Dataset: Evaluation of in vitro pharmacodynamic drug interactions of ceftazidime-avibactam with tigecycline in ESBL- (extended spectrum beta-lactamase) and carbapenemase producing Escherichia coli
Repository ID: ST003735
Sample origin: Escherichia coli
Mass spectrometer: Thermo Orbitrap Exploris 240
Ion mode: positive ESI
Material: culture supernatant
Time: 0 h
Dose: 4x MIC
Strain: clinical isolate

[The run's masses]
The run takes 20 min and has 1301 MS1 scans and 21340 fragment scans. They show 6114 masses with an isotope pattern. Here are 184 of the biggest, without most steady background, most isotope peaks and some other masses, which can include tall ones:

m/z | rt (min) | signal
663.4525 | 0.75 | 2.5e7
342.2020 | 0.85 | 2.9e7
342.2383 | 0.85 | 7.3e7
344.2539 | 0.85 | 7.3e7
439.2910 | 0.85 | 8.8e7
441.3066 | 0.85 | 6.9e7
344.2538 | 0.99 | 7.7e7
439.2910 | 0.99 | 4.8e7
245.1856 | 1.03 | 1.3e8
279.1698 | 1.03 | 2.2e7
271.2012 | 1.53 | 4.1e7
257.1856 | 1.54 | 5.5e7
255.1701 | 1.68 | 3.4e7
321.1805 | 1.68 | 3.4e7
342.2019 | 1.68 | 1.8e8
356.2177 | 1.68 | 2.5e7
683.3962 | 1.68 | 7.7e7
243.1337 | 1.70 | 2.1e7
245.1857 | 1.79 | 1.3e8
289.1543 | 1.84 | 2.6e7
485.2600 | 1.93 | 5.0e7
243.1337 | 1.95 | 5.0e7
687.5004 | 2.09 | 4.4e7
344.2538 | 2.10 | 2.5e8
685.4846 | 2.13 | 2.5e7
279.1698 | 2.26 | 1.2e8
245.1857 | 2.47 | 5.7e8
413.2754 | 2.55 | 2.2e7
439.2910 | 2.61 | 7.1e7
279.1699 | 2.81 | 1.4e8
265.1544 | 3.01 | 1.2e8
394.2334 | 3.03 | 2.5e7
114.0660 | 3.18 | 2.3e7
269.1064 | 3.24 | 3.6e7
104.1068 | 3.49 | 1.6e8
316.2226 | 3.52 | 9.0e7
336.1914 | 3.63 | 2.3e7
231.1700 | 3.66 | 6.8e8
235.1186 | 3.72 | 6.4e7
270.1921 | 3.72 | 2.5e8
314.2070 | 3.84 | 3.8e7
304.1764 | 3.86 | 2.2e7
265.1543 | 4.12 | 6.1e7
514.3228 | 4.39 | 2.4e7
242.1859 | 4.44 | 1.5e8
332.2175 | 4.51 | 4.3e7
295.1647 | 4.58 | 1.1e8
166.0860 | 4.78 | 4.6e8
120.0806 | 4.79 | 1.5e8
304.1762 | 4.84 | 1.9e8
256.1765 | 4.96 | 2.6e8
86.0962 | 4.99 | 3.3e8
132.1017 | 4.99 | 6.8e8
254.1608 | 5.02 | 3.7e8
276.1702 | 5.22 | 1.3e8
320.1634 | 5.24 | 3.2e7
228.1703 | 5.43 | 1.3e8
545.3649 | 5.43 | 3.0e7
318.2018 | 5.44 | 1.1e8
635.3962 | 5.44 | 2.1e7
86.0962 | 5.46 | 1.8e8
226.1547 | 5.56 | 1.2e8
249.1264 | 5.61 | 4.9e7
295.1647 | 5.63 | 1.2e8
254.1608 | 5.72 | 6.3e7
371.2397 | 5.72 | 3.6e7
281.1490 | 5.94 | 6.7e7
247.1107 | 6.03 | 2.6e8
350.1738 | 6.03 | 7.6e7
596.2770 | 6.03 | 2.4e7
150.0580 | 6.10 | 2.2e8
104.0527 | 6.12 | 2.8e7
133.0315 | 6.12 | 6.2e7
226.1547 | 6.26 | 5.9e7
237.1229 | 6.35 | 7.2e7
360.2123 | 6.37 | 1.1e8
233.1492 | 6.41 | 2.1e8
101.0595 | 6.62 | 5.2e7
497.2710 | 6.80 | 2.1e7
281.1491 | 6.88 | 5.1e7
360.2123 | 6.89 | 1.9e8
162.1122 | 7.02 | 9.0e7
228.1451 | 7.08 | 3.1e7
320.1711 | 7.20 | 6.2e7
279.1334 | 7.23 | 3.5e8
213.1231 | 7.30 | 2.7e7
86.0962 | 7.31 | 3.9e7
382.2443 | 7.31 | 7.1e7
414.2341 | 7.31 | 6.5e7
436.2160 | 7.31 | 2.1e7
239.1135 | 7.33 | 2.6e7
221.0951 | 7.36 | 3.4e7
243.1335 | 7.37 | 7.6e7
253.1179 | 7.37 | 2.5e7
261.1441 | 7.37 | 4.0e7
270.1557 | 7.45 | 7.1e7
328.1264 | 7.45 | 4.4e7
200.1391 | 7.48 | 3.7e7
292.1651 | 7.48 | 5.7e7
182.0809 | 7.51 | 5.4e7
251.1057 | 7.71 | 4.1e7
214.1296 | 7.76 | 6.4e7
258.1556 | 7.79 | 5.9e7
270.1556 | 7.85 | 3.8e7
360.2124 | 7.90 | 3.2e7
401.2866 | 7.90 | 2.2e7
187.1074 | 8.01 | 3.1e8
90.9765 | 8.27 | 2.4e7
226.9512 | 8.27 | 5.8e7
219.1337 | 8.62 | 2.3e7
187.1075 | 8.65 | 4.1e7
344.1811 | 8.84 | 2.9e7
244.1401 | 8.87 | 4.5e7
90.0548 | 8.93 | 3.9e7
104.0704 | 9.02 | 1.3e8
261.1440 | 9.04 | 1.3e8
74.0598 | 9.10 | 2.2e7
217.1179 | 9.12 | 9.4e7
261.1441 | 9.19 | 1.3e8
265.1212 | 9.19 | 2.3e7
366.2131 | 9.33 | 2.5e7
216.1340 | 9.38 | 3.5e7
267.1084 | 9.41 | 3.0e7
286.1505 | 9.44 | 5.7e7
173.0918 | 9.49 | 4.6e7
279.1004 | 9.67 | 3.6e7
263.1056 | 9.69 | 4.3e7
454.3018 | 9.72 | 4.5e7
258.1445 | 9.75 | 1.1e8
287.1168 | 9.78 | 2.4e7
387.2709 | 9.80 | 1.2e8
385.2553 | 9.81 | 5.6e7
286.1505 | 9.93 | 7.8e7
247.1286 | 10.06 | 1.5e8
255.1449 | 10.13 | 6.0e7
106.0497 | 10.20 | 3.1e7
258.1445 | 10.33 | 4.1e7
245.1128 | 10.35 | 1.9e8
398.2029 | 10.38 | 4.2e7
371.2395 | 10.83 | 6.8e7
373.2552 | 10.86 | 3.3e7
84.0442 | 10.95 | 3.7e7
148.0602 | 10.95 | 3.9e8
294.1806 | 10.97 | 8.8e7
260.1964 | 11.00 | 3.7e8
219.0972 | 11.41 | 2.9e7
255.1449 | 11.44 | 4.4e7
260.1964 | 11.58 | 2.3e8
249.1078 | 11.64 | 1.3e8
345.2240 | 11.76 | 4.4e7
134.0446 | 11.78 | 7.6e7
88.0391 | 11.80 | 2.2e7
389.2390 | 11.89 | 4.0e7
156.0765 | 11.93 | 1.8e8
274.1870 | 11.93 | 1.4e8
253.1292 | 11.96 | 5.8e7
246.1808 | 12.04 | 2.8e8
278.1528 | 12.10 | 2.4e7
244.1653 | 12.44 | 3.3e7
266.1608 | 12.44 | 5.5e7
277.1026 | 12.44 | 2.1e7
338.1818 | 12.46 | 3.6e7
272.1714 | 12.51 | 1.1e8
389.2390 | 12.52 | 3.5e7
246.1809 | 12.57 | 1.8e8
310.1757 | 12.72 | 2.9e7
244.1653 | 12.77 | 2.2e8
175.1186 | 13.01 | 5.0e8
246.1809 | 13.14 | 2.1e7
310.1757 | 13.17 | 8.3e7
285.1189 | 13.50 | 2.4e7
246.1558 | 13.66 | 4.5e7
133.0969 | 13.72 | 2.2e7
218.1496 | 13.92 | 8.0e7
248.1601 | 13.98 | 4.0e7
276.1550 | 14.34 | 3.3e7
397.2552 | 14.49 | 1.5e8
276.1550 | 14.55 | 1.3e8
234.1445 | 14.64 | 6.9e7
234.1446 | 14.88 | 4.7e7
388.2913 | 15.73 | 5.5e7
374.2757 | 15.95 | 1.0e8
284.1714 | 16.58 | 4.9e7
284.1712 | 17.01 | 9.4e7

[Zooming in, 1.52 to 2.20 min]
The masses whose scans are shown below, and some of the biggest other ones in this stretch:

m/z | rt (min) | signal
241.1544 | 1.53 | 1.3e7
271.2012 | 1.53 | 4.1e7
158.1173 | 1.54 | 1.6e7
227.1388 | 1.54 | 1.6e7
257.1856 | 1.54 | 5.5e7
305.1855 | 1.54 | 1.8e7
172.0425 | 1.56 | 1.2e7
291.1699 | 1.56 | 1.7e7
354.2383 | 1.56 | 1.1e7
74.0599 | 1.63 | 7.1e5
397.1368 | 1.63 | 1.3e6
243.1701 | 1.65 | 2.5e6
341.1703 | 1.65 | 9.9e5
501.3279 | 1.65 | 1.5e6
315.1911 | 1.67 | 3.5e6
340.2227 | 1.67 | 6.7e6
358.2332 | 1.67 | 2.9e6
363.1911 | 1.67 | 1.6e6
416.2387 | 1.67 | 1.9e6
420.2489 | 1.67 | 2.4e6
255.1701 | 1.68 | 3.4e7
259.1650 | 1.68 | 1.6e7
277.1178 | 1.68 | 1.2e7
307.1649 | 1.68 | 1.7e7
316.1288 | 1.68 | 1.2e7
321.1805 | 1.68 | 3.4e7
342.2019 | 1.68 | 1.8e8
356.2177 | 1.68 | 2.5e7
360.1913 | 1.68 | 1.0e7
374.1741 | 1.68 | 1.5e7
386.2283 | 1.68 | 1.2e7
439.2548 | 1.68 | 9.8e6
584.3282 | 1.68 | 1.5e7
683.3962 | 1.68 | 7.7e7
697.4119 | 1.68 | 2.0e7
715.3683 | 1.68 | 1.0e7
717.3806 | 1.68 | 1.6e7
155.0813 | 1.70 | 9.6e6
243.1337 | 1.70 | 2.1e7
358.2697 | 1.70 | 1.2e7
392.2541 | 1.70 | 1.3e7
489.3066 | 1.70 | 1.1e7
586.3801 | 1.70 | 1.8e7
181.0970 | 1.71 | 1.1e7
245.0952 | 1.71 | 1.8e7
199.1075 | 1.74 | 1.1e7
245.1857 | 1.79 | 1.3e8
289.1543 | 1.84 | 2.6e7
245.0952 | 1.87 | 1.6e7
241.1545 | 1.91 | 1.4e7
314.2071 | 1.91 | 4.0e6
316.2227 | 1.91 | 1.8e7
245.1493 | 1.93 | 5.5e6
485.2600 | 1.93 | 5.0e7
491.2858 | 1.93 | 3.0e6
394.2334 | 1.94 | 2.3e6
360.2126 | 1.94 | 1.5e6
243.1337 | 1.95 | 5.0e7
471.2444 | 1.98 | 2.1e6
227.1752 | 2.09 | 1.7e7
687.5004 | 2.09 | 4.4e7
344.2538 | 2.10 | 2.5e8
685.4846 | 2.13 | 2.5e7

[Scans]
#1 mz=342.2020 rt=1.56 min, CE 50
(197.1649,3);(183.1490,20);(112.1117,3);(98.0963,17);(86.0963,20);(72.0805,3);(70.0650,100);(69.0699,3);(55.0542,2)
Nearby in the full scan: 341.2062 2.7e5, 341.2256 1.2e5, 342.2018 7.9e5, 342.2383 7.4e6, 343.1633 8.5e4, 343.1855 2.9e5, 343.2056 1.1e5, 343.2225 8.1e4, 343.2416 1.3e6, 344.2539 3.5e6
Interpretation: Likely formula C16H27N3O5 ([M+H]+, ion C16H28N3O5+).
Annotated peaks: 183.1490 C10H19N2O+; 98.0963 C6H12N+; 86.0963 C5H12N+; 70.0650 C4H8N+

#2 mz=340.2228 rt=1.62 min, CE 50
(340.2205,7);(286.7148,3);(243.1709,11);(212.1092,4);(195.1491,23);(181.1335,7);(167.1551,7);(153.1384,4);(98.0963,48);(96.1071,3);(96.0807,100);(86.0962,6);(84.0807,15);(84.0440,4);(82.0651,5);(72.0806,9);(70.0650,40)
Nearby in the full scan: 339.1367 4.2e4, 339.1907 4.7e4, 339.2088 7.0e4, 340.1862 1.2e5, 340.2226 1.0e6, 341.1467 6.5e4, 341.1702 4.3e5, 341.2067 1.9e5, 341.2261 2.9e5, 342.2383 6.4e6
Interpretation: Likely formula C17H29N3O4 ([M+H]+, ion C17H30N3O4+).
Annotated peaks: 340.2205 C17H30N3O4+ precursor; 243.1709 C12H23N2O3+ loss of C5H7NO; 195.1491 C11H19N2O+; 181.1335 C10H17N2O+; 98.0963 C6H12N+; 96.0807 C6H10N+; 86.0962 C5H12N+; 84.0807 C5H10N+; 82.0651 C5H8N+; 72.0806 C4H10N+; 70.0650 C4H8N+

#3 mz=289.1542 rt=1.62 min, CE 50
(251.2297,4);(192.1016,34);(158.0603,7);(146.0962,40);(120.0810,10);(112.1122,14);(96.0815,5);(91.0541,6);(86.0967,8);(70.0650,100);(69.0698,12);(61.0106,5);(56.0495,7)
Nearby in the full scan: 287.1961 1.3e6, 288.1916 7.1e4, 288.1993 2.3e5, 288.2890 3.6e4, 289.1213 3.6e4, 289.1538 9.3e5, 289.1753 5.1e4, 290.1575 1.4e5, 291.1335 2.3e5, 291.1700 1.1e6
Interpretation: Likely formula C16H20N2O3 ([M+H]+, ion C16H21N2O3+). Class: Carboxylic acids and derivatives.
Annotated peaks: 192.1016 C11H14NO2+ loss of C5H7NO; 158.0603 C10H8NO+; 146.0962 C10H12N+; 120.0810 C8H10N+; 112.1122 C7H14N+; 96.0815 C6H10N+; 91.0541 C7H7+; 86.0967 C5H12N+; 70.0650 C4H8N+; 69.0698 C5H9+; 56.0495 C3H6N+

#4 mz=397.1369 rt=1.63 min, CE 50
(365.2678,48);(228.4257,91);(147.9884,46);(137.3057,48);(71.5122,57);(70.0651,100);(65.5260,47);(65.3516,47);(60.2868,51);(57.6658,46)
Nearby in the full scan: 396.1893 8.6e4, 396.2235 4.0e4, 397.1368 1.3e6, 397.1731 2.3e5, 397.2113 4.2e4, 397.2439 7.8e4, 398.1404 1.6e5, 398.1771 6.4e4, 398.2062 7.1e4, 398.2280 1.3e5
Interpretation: Best ion formula, uncertain: C16H26KN2O7+. This ion alone may not settle the call. Much of the strong signal is not assigned to this ion.

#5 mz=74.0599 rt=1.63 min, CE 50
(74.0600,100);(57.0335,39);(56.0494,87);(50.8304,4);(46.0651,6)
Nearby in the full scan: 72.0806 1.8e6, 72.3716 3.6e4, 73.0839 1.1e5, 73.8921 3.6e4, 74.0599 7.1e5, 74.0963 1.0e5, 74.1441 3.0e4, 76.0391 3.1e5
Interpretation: Likely formula C3H7NO ([M+H]+, ion C3H8NO+).
Chance of each structure for C3H7NO [M+H]+: 39% Aminoacetone, CC(=O)CN; 9% Propanamide, CCC(N)=O; 3% 2-aminoprop-2-en-1-ol, C=C(N)CO; 49% something else
Annotated peaks: 74.0600 C3H8NO+ precursor; 57.0335 C3H5O+ loss of NH3; 56.0494 C3H6N+ loss of H2O; 46.0651 C2H8N+ loss of CO

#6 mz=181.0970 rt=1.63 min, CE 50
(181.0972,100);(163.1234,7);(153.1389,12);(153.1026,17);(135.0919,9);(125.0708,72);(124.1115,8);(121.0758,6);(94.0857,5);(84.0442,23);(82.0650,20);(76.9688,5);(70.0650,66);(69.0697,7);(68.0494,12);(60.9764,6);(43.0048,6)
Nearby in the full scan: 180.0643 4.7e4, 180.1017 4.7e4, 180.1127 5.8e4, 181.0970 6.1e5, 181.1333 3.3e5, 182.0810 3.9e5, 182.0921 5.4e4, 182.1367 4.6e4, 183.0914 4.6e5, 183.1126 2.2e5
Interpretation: Ion formula C9H13N2O2+; adduct and structure open.
Chance of each structure for C9H12N2O2 [M+H]+: 26% CC=C1NC(=O)C2CCCN2C1=O; 4% C=C1C(=O)N2CCCC2C(=O)N1C; 70% something else
Annotated peaks: 181.0972 C9H13N2O2+ precursor; 153.1026 C8H13N2O+ loss of CO; 135.0919 C8H11N2+ loss of CH2O2; 125.0708 C6H9N2O+ loss of C3H4O; 121.0758 C7H9N2+ loss of C2H4O2; 84.0442 C4H6NO+ loss of C5H7NO; 82.0650 C5H8N+ loss of C4H5NO2; 70.0650 C4H8N+; 69.0697 C5H9+; 68.0494 C4H6N+

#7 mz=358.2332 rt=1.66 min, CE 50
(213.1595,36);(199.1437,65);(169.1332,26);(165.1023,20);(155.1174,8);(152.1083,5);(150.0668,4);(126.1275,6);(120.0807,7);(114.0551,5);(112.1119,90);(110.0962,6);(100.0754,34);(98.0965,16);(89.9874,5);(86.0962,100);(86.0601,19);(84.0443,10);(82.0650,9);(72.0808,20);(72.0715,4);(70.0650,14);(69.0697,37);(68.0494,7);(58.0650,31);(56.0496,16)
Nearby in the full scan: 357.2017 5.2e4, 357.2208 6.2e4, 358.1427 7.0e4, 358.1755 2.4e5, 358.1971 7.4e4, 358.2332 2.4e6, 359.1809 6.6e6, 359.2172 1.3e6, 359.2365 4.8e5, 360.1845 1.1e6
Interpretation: Likely formula C17H31N3O5 ([M+H]+, ion C17H32N3O5+).
Annotated peaks: 213.1595 C11H21N2O2+; 199.1437 C10H19N2O2+; 169.1332 C9H17N2O+; 165.1023 C9H13N2O+; 155.1174 C8H15N2O+; 150.0668 C7H8N3O+; 126.1275 C8H16N+; 120.0807 C8H10N+; 114.0551 C5H8NO2+; 112.1119 C7H14N+; 110.0962 C7H12N+; 100.0754 C5H10NO+; 98.0965 C6H12N+; 86.0962 C5H12N+; 86.0601 C4H8NO+; 84.0443 C4H6NO+; 82.0650 C5H8N+; 72.0808 C4H10N+; 70.0650 C4H8N+; 69.0697 C5H9+; 68.0494 C4H6N+; 58.0650 C3H8N+; 56.0496 C3H6N+

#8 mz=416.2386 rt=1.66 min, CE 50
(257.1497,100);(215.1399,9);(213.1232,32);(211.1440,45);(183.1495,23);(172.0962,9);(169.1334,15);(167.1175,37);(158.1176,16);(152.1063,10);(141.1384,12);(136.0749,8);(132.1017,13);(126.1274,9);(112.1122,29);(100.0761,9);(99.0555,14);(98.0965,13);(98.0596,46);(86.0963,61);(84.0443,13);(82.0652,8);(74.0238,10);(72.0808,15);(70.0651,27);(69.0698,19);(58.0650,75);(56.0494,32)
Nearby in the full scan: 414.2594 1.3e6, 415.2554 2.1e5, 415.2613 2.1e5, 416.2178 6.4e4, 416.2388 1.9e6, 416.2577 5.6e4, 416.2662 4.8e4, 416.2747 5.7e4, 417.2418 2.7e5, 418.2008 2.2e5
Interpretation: Best ion formula, uncertain: C19H34N3O7+.
Annotated peaks: 257.1497 C12H21N2O4+; 213.1232 C10H17N2O3+; 211.1440 C11H19N2O2+; 183.1495 C10H19N2O+; 172.0962 C8H14NO3+; 169.1334 C9H17N2O+; 167.1175 C9H15N2O+; 158.1176 C8H16NO2+; 152.1063 C9H14NO+; 141.1384 C8H17N2+; 136.0749 C8H10NO+; 132.1017 C6H14NO2+; 126.1274 C8H16N+; 112.1122 C7H14N+; 100.0761 C5H10NO+; 99.0555 C4H7N2O+; 98.0965 C6H12N+; 98.0596 C5H8NO+; 86.0963 C5H12N+; 84.0443 C4H6NO+; 82.0652 C5H8N+; 74.0238 C2H4NO2+; 72.0808 C4H10N+; 70.0651 C4H8N+; 69.0698 C5H9+; 58.0650 C3H8N+; 56.0494 C3H6N+

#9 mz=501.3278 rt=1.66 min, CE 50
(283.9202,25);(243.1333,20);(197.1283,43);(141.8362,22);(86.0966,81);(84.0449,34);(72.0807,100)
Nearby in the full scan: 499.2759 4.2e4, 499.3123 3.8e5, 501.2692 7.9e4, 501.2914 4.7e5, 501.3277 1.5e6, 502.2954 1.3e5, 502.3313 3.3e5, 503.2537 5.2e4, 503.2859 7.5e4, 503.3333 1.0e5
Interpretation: By mass alone: 86.0966 C5H12N+, 72.0807 C4H10N+. Possible markers: 86.0966 (leucine or isoleucine immonium). Tentative formulas, best first: C24H45N4O7+ 0.27.

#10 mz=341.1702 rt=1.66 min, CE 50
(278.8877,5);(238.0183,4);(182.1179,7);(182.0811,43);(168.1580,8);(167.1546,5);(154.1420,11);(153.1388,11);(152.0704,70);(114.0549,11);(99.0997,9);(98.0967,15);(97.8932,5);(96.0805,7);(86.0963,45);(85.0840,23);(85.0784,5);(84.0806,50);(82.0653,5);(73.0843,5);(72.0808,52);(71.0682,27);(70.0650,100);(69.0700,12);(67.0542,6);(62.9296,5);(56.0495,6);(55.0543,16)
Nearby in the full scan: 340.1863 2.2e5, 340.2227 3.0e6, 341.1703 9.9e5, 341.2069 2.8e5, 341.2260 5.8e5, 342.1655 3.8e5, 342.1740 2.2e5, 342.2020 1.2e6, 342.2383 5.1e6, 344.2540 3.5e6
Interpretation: Best ion formula, uncertain: C16H25N2O6+.
Annotated peaks: 182.1179 C10H16NO2+; 182.0811 C9H12NO3+; 167.1546 C10H19N2+; 153.1388 C9H17N2+; 152.0704 C8H10NO2+; 114.0549 C5H8NO2+; 98.0967 C6H12N+; 96.0805 C6H10N+; 86.0963 C5H12N+; 84.0806 C5H10N+; 82.0653 C5H8N+; 72.0808 C4H10N+; 70.0650 C4H8N+; 69.0700 C5H9+; 67.0542 C5H7+; 56.0495 C3H6N+; 55.0543 C4H7+

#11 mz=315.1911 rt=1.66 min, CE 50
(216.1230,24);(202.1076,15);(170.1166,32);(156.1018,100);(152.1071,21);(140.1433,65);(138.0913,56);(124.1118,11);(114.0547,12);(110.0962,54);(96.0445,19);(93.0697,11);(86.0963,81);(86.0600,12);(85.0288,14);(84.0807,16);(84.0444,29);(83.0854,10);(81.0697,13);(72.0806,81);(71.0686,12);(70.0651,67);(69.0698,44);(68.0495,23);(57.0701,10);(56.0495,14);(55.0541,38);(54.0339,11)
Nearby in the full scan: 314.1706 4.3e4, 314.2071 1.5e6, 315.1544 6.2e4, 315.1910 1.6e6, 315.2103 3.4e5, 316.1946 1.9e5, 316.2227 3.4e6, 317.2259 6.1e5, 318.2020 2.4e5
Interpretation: Best ion formula, uncertain: C15H27N2O5+.
Annotated peaks: 216.1230 C10H18NO4+ loss of C5H9NO; 202.1076 C9H16NO4+; 170.1166 C9H16NO2+; 156.1018 C8H14NO2+; 152.1071 C9H14NO+; 140.1433 C9H18N+; 138.0913 C8H12NO+; 124.1118 C8H14N+; 114.0547 C5H8NO2+; 110.0962 C7H12N+; 96.0445 C5H6NO+; 93.0697 C7H9+; 86.0963 C5H12N+; 86.0600 C4H8NO+; 85.0288 C4H5O2+; 84.0807 C5H10N+; 84.0444 C4H6NO+; 83.0854 C6H11+; 81.0697 C6H9+; 72.0806 C4H10N+; 70.0651 C4H8N+; 69.0698 C5H9+; 68.0495 C4H6N+; 57.0701 C4H9+; 56.0495 C3H6N+; 55.0541 C4H7+; 54.0339 C3H4N+

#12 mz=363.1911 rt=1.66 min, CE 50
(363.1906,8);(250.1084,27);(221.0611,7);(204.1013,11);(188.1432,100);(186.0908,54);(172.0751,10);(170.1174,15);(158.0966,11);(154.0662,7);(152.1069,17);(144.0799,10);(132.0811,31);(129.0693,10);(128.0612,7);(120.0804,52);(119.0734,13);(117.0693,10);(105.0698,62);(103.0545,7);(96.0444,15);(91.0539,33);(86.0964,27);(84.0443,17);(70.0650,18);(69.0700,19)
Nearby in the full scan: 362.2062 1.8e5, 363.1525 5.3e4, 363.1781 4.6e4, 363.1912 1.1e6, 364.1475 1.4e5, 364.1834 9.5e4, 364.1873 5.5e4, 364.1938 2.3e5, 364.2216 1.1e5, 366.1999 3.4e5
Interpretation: Best ion formula, uncertain: C19H27N2O5+.
Annotated peaks: 363.1906 C19H27N2O5+ precursor; 204.1013 C12H14NO2+; 188.1432 C13H18N+; 186.0908 C12H12NO+; 172.0751 C11H10NO+; 170.1174 C9H16NO2+; 158.0966 C11H12N+; 152.1069 C9H14NO+; 144.0799 C10H10N+; 132.0811 C9H10N+; 129.0693 C10H9+; 120.0804 C8H10N+; 119.0734 C8H9N+•; 117.0693 C9H9+; 105.0698 C8H9+; 103.0545 C8H7+; 96.0444 C5H6NO+; 91.0539 C7H7+; 86.0964 C5H12N+; 84.0443 C4H6NO+; 70.0650 C4H8N+; 69.0700 C5H9+

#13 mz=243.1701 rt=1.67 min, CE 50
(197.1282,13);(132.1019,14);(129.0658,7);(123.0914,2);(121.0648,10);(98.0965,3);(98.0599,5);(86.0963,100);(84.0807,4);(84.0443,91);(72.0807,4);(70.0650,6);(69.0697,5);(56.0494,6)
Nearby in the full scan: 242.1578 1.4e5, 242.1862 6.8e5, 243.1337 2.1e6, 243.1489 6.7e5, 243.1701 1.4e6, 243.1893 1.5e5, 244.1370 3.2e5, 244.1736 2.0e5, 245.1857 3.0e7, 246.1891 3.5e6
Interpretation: Elutes with scan 2, which has this ion among its fragments, so it may be a piece formed before the scan. From this scan alone: Best ion formula, uncertain: C12H23N2O3+. Class: Carboxylic acids and derivatives. The spectrum may be mixed.
Annotated peaks: 197.1282 C10H17N2O2+ loss of C2H6O; 132.1019 C6H14NO2+; 129.0658 C5H9N2O2+; 121.0648 C8H9O+; 98.0599 C5H8NO+; 86.0963 C5H12N+; 84.0443 C4H6NO+; 72.0807 C4H10N+; 70.0650 C4H8N+; 69.0697 C5H9+; 56.0494 C3H6N+

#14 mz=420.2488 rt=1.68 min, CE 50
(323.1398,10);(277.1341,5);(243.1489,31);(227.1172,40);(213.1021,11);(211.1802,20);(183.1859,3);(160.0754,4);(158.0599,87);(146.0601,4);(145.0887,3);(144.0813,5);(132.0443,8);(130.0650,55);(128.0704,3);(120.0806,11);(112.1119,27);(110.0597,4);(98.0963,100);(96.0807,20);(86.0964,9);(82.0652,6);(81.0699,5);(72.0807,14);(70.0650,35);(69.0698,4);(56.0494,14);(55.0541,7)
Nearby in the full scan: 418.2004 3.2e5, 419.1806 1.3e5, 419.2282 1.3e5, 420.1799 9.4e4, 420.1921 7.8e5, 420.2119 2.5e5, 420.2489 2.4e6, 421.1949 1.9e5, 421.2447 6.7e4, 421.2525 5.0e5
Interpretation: Tentative formulas, best first: C22H34N3O5+ 0.85. Top candidate: [M+H]+ of C22H33N3O5. Assuming C22H34N3O5+: assigned ions: 243.1489 C15H19N2O+, 227.1172 C14H15N2O+, 213.1021 C13H13N2O+, 211.1802 C12H23N2O+, 158.0599 C10H8NO+, 144.0813 C10H10N+, 132.0443 C8H6NO+, 130.0650 C9H8N+, 120.0806 C8H10N+, 112.1119 C7H14N+, 110.0597 C6H8NO+, 98.0963 C6H12N+, 96.0807 C6H10N+, 86.0964 C5H12N+, 82.0652 C5H8N+, 81.0699 C6H9+, 72.0807 C4H10N+, 70.0650 C4H8N+, 56.0494 C3H6N+, 55.0541 C4H7+.

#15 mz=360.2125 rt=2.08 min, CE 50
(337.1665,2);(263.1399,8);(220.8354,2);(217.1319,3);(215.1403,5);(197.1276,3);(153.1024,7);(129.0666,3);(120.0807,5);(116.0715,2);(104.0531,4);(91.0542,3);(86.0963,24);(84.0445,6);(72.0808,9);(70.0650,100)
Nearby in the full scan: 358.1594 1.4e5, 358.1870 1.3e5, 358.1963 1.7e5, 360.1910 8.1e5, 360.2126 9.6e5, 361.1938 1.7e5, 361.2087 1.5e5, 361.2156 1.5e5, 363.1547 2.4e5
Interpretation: Likely formula C16H29N3O6 ([M+H]+, ion C16H30N3O6+).
Annotated peaks: 153.1024 C8H13N2O+; 120.0807 C8H10N+; 86.0963 C5H12N+; 84.0445 C4H6NO+; 72.0808 C4H10N+; 70.0650 C4H8N+

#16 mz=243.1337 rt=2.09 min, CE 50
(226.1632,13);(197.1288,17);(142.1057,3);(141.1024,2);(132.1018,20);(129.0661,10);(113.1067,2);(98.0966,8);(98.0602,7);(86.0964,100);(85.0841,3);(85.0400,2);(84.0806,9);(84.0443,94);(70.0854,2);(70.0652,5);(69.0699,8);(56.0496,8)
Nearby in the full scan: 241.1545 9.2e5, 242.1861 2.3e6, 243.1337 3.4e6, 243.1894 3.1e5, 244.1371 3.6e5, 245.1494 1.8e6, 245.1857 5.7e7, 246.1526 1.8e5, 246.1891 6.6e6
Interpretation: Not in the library, but it fragments like Pyroglutamylvaline (CC(C)C(NC(=O)C1CCC(=O)N1)C(=O)O) offset by +14.0157 = +CH2. 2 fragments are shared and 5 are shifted. So [M+H]+ of C11H18N2O4. Treat the relationship as a lead only.
Annotated peaks: 197.1288 C10H17N2O2+ loss of CH2O2; 132.1018 C6H14NO2+; 129.0661 C5H9N2O2+; 98.0602 C5H8NO+; 86.0964 C5H12N+; 84.0806 C5H10N+; 84.0443 C4H6NO+; 70.0652 C4H8N+; 69.0699 C5H9+; 56.0496 C3H6N+

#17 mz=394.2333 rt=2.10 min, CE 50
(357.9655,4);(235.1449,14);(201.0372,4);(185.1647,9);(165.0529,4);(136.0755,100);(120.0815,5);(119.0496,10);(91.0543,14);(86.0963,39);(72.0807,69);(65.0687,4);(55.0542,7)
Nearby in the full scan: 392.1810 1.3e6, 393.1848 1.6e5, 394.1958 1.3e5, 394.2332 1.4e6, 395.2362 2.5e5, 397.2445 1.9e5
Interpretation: [M+H]+ of C20H31N3O5; a weak lead is Tyr-Val-Leu, CC(C)CC(NC(=O)C(NC(=O)C(N)Cc1ccc(O)cc1)C(C)C)C(=O)O or something close to it.
Chance of each structure for C20H31N3O5 [M+H]+: 25% Tyr-Val-Leu, CC(C)CC(NC(=O)C(NC(=O)C(N)Cc1ccc(O)cc1)C(C)C)C(=O)O; 7% Tyr-Val-Ile, CCC(C)C(NC(=O)C(NC(=O)C(N)Cc1ccc(O)cc1)C(C)C)C(=O)O; 68% something else
Annotated peaks: 185.1647 C10H21N2O+; 136.0755 C8H10NO+; 120.0815 C8H10N+; 119.0496 C8H7O+; 91.0543 C7H7+; 86.0963 C5H12N+; 72.0807 C4H10N+; 55.0542 C4H7+

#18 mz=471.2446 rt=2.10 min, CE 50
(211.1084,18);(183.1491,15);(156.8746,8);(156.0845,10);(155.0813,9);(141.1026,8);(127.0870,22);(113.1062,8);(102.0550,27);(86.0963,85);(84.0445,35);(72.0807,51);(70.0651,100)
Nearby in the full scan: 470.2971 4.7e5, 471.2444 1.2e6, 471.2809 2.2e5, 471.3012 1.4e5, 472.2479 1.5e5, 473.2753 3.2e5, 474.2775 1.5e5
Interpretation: Ion formula C21H35N4O8+; adduct and structure open.
Annotated peaks: 211.1084 C10H15N2O3+; 183.1491 C10H19N2O+; 155.0813 C7H11N2O2+; 141.1026 C7H13N2O+; 127.0870 C6H11N2O+; 113.1062 C6H13N2+; 102.0550 C4H8NO2+; 86.0963 C5H12N+; 84.0445 C4H6NO+; 72.0807 C4H10N+; 70.0651 C4H8N+

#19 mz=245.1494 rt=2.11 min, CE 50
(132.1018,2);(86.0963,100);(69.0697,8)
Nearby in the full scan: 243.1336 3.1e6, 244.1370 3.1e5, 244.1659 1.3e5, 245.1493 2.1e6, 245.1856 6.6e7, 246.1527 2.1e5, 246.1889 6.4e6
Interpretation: Likely formula C11H20N2O4 ([M+H]+, ion C11H21N2O4+). Class: Carboxylic acids and derivatives.
Annotated peaks: 86.0963 C5H12N+; 69.0697 C5H9+

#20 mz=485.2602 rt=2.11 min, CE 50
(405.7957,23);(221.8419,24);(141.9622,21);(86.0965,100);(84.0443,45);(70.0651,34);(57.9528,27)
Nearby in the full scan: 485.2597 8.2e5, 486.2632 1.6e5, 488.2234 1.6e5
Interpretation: Elutes with scan 16, and together they fit one molecule, C11H18N2O4, as [M+H]+ there and [2M+H]+ here. The ion is then C22H37N4O8+.
Annotated peaks: 86.0965 C5H12N+; 84.0443 C4H6NO+; 70.0651 C4H8N+

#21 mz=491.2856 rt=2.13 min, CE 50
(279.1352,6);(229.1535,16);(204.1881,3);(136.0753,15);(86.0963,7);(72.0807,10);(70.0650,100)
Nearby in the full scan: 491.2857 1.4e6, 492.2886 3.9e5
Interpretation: Likely formula C25H38N4O6 ([M+H]+, ion C25H39N4O6+). Class: Polypeptides.
Chance of each structure for C25H38N4O6 [M+H]+: 7% CC(C)CC(NC(=O)C(N)C(C)C)C(=O)N1CCCC1C(=O)NC(Cc1ccc(O)cc1)C(=O)O (in silico); 5% CCC(C)C(NC(=O)C(N)C(C)C)C(=O)N1CCCC1C(=O)NC(Cc1ccc(O)cc1)C(=O)O (in silico); 88% something else
Annotated peaks: 229.1535 C11H21N2O3+; 136.0753 C8H10NO+; 86.0963 C5H12N+; 72.0807 C4H10N+; 70.0650 C4H8N+

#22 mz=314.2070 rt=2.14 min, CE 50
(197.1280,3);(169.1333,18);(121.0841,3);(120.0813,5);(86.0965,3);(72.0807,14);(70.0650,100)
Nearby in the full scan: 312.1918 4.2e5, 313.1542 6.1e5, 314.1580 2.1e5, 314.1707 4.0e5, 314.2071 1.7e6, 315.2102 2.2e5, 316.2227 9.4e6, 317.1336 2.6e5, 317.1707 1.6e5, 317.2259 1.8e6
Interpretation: [M+H]+ of C15H27N3O4; a weak lead is Pro-Val-Val, CC(C)C(NC(=O)C(NC(=O)C1CCCN1)C(C)C)C(=O)O or something close to it.
Annotated peaks: 169.1333 C9H17N2O+; 120.0813 C8H10N+; 72.0807 C4H10N+; 70.0650 C4H8N+

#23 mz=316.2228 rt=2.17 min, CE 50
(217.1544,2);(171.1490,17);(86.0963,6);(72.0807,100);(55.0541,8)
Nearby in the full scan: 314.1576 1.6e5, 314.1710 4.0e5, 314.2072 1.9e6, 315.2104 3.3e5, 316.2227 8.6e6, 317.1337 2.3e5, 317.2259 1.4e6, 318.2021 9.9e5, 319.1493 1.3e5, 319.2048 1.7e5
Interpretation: [M+H]+ of C15H29N3O4; probably CC(C)C(N)C(=O)NC(C(=O)NC(C(=O)O)C(C)C)C(C)C or a near isomer. Class: Polypeptides.
Annotated peaks: 171.1490 C9H19N2O+; 86.0963 C5H12N+; 72.0807 C4H10N+; 55.0541 C4H7+

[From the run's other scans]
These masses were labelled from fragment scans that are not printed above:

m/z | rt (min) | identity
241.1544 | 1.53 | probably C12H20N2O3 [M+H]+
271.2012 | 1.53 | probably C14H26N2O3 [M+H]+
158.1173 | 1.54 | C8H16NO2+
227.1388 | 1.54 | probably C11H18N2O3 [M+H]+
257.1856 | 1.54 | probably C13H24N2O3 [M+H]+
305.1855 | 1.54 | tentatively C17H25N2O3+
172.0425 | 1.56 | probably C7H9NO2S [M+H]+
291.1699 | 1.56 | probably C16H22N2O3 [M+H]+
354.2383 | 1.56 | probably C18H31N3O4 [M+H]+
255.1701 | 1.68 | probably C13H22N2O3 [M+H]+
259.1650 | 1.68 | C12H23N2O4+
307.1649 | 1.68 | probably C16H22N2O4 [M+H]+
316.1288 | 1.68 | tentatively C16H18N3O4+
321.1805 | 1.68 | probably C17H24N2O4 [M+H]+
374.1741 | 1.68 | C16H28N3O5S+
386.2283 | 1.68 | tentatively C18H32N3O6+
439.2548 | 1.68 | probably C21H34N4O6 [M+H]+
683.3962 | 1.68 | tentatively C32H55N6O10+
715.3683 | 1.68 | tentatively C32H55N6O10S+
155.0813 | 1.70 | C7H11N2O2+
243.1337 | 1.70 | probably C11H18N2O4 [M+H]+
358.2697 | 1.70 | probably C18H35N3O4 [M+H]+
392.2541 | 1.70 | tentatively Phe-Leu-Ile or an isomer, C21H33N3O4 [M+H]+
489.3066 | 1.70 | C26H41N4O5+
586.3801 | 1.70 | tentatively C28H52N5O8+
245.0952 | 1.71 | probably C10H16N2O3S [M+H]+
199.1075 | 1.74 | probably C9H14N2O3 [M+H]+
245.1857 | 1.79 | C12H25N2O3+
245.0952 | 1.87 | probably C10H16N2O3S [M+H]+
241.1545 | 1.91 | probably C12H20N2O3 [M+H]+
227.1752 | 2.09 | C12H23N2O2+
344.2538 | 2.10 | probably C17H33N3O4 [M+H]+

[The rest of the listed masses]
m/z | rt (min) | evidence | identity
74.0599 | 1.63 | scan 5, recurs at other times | probably C3H7NO [M+H]+ (perhaps background, or a peak's tail)
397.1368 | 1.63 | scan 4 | tentatively C16H26KN2O7+ (the spectrum may be mixed)
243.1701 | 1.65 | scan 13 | tentatively C12H23N2O3+ (the spectrum may be mixed)
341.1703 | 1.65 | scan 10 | tentatively C16H25N2O6+
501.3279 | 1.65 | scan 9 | no label
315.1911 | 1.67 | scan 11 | tentatively C15H27N2O5+
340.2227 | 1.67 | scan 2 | probably C17H29N3O4 [M+H]+
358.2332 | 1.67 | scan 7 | probably C17H31N3O5 [M+H]+
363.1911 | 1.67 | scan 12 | tentatively C19H27N2O5+
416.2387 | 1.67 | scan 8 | tentatively C19H34N3O7+
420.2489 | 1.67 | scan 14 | no label
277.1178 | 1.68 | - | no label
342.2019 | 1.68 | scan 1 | probably C16H27N3O5 [M+H]+
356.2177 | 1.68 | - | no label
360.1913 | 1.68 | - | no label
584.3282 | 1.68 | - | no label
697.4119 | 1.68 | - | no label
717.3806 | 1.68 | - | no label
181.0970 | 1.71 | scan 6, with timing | probably [M+H-H2O]+ of the molecule that gives 199.1075 (C9H14N2O3)
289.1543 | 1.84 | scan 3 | probably C16H20N2O3 [M+H]+
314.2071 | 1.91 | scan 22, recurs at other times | tentatively Pro-Val-Val or an isomer, C15H27N3O4 [M+H]+ (perhaps background, or a peak's tail)
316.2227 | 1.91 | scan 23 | likely CC(C)C(N)C(=O)NC(C(=O)NC(C(=O)O)C(C)C)C(C)C or an isomer, C15H29N3O4 [M+H]+
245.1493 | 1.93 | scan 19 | probably C11H20N2O4 [M+H]+
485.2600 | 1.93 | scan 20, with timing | probably [2M+H]+ of the molecule that gives 243.1337 (C11H18N2O4)
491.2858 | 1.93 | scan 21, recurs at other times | probably C25H38N4O6 [M+H]+ (perhaps background, or a peak's tail)
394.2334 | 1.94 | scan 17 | tentatively Tyr-Val-Leu or an isomer, C20H31N3O5 [M+H]+
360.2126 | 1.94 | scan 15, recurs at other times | probably C16H29N3O6 [M+H]+ (perhaps background, or a peak's tail)
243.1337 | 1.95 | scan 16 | probably C11H18N2O4 [M+H]+
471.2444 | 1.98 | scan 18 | C21H35N4O8+
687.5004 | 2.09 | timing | probably [2M+H]+ of the molecule that gives 344.2538 (C17H33N3O4)
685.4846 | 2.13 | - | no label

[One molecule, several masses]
- At 1.74 min, 2 masses probably come from one molecule, C9H14N2O3: 199.1075 [M+H]+ and 181.0970 [M+H-H2O]+.
- At 1.95 min, 2 masses probably come from one molecule, C11H18N2O4: 243.1337 [M+H]+ and 485.2600 [2M+H]+.
- At 2.10 min, 2 masses probably come from one molecule, C17H33N3O4: 344.2538 [M+H]+ and 687.5004 [2M+H]+.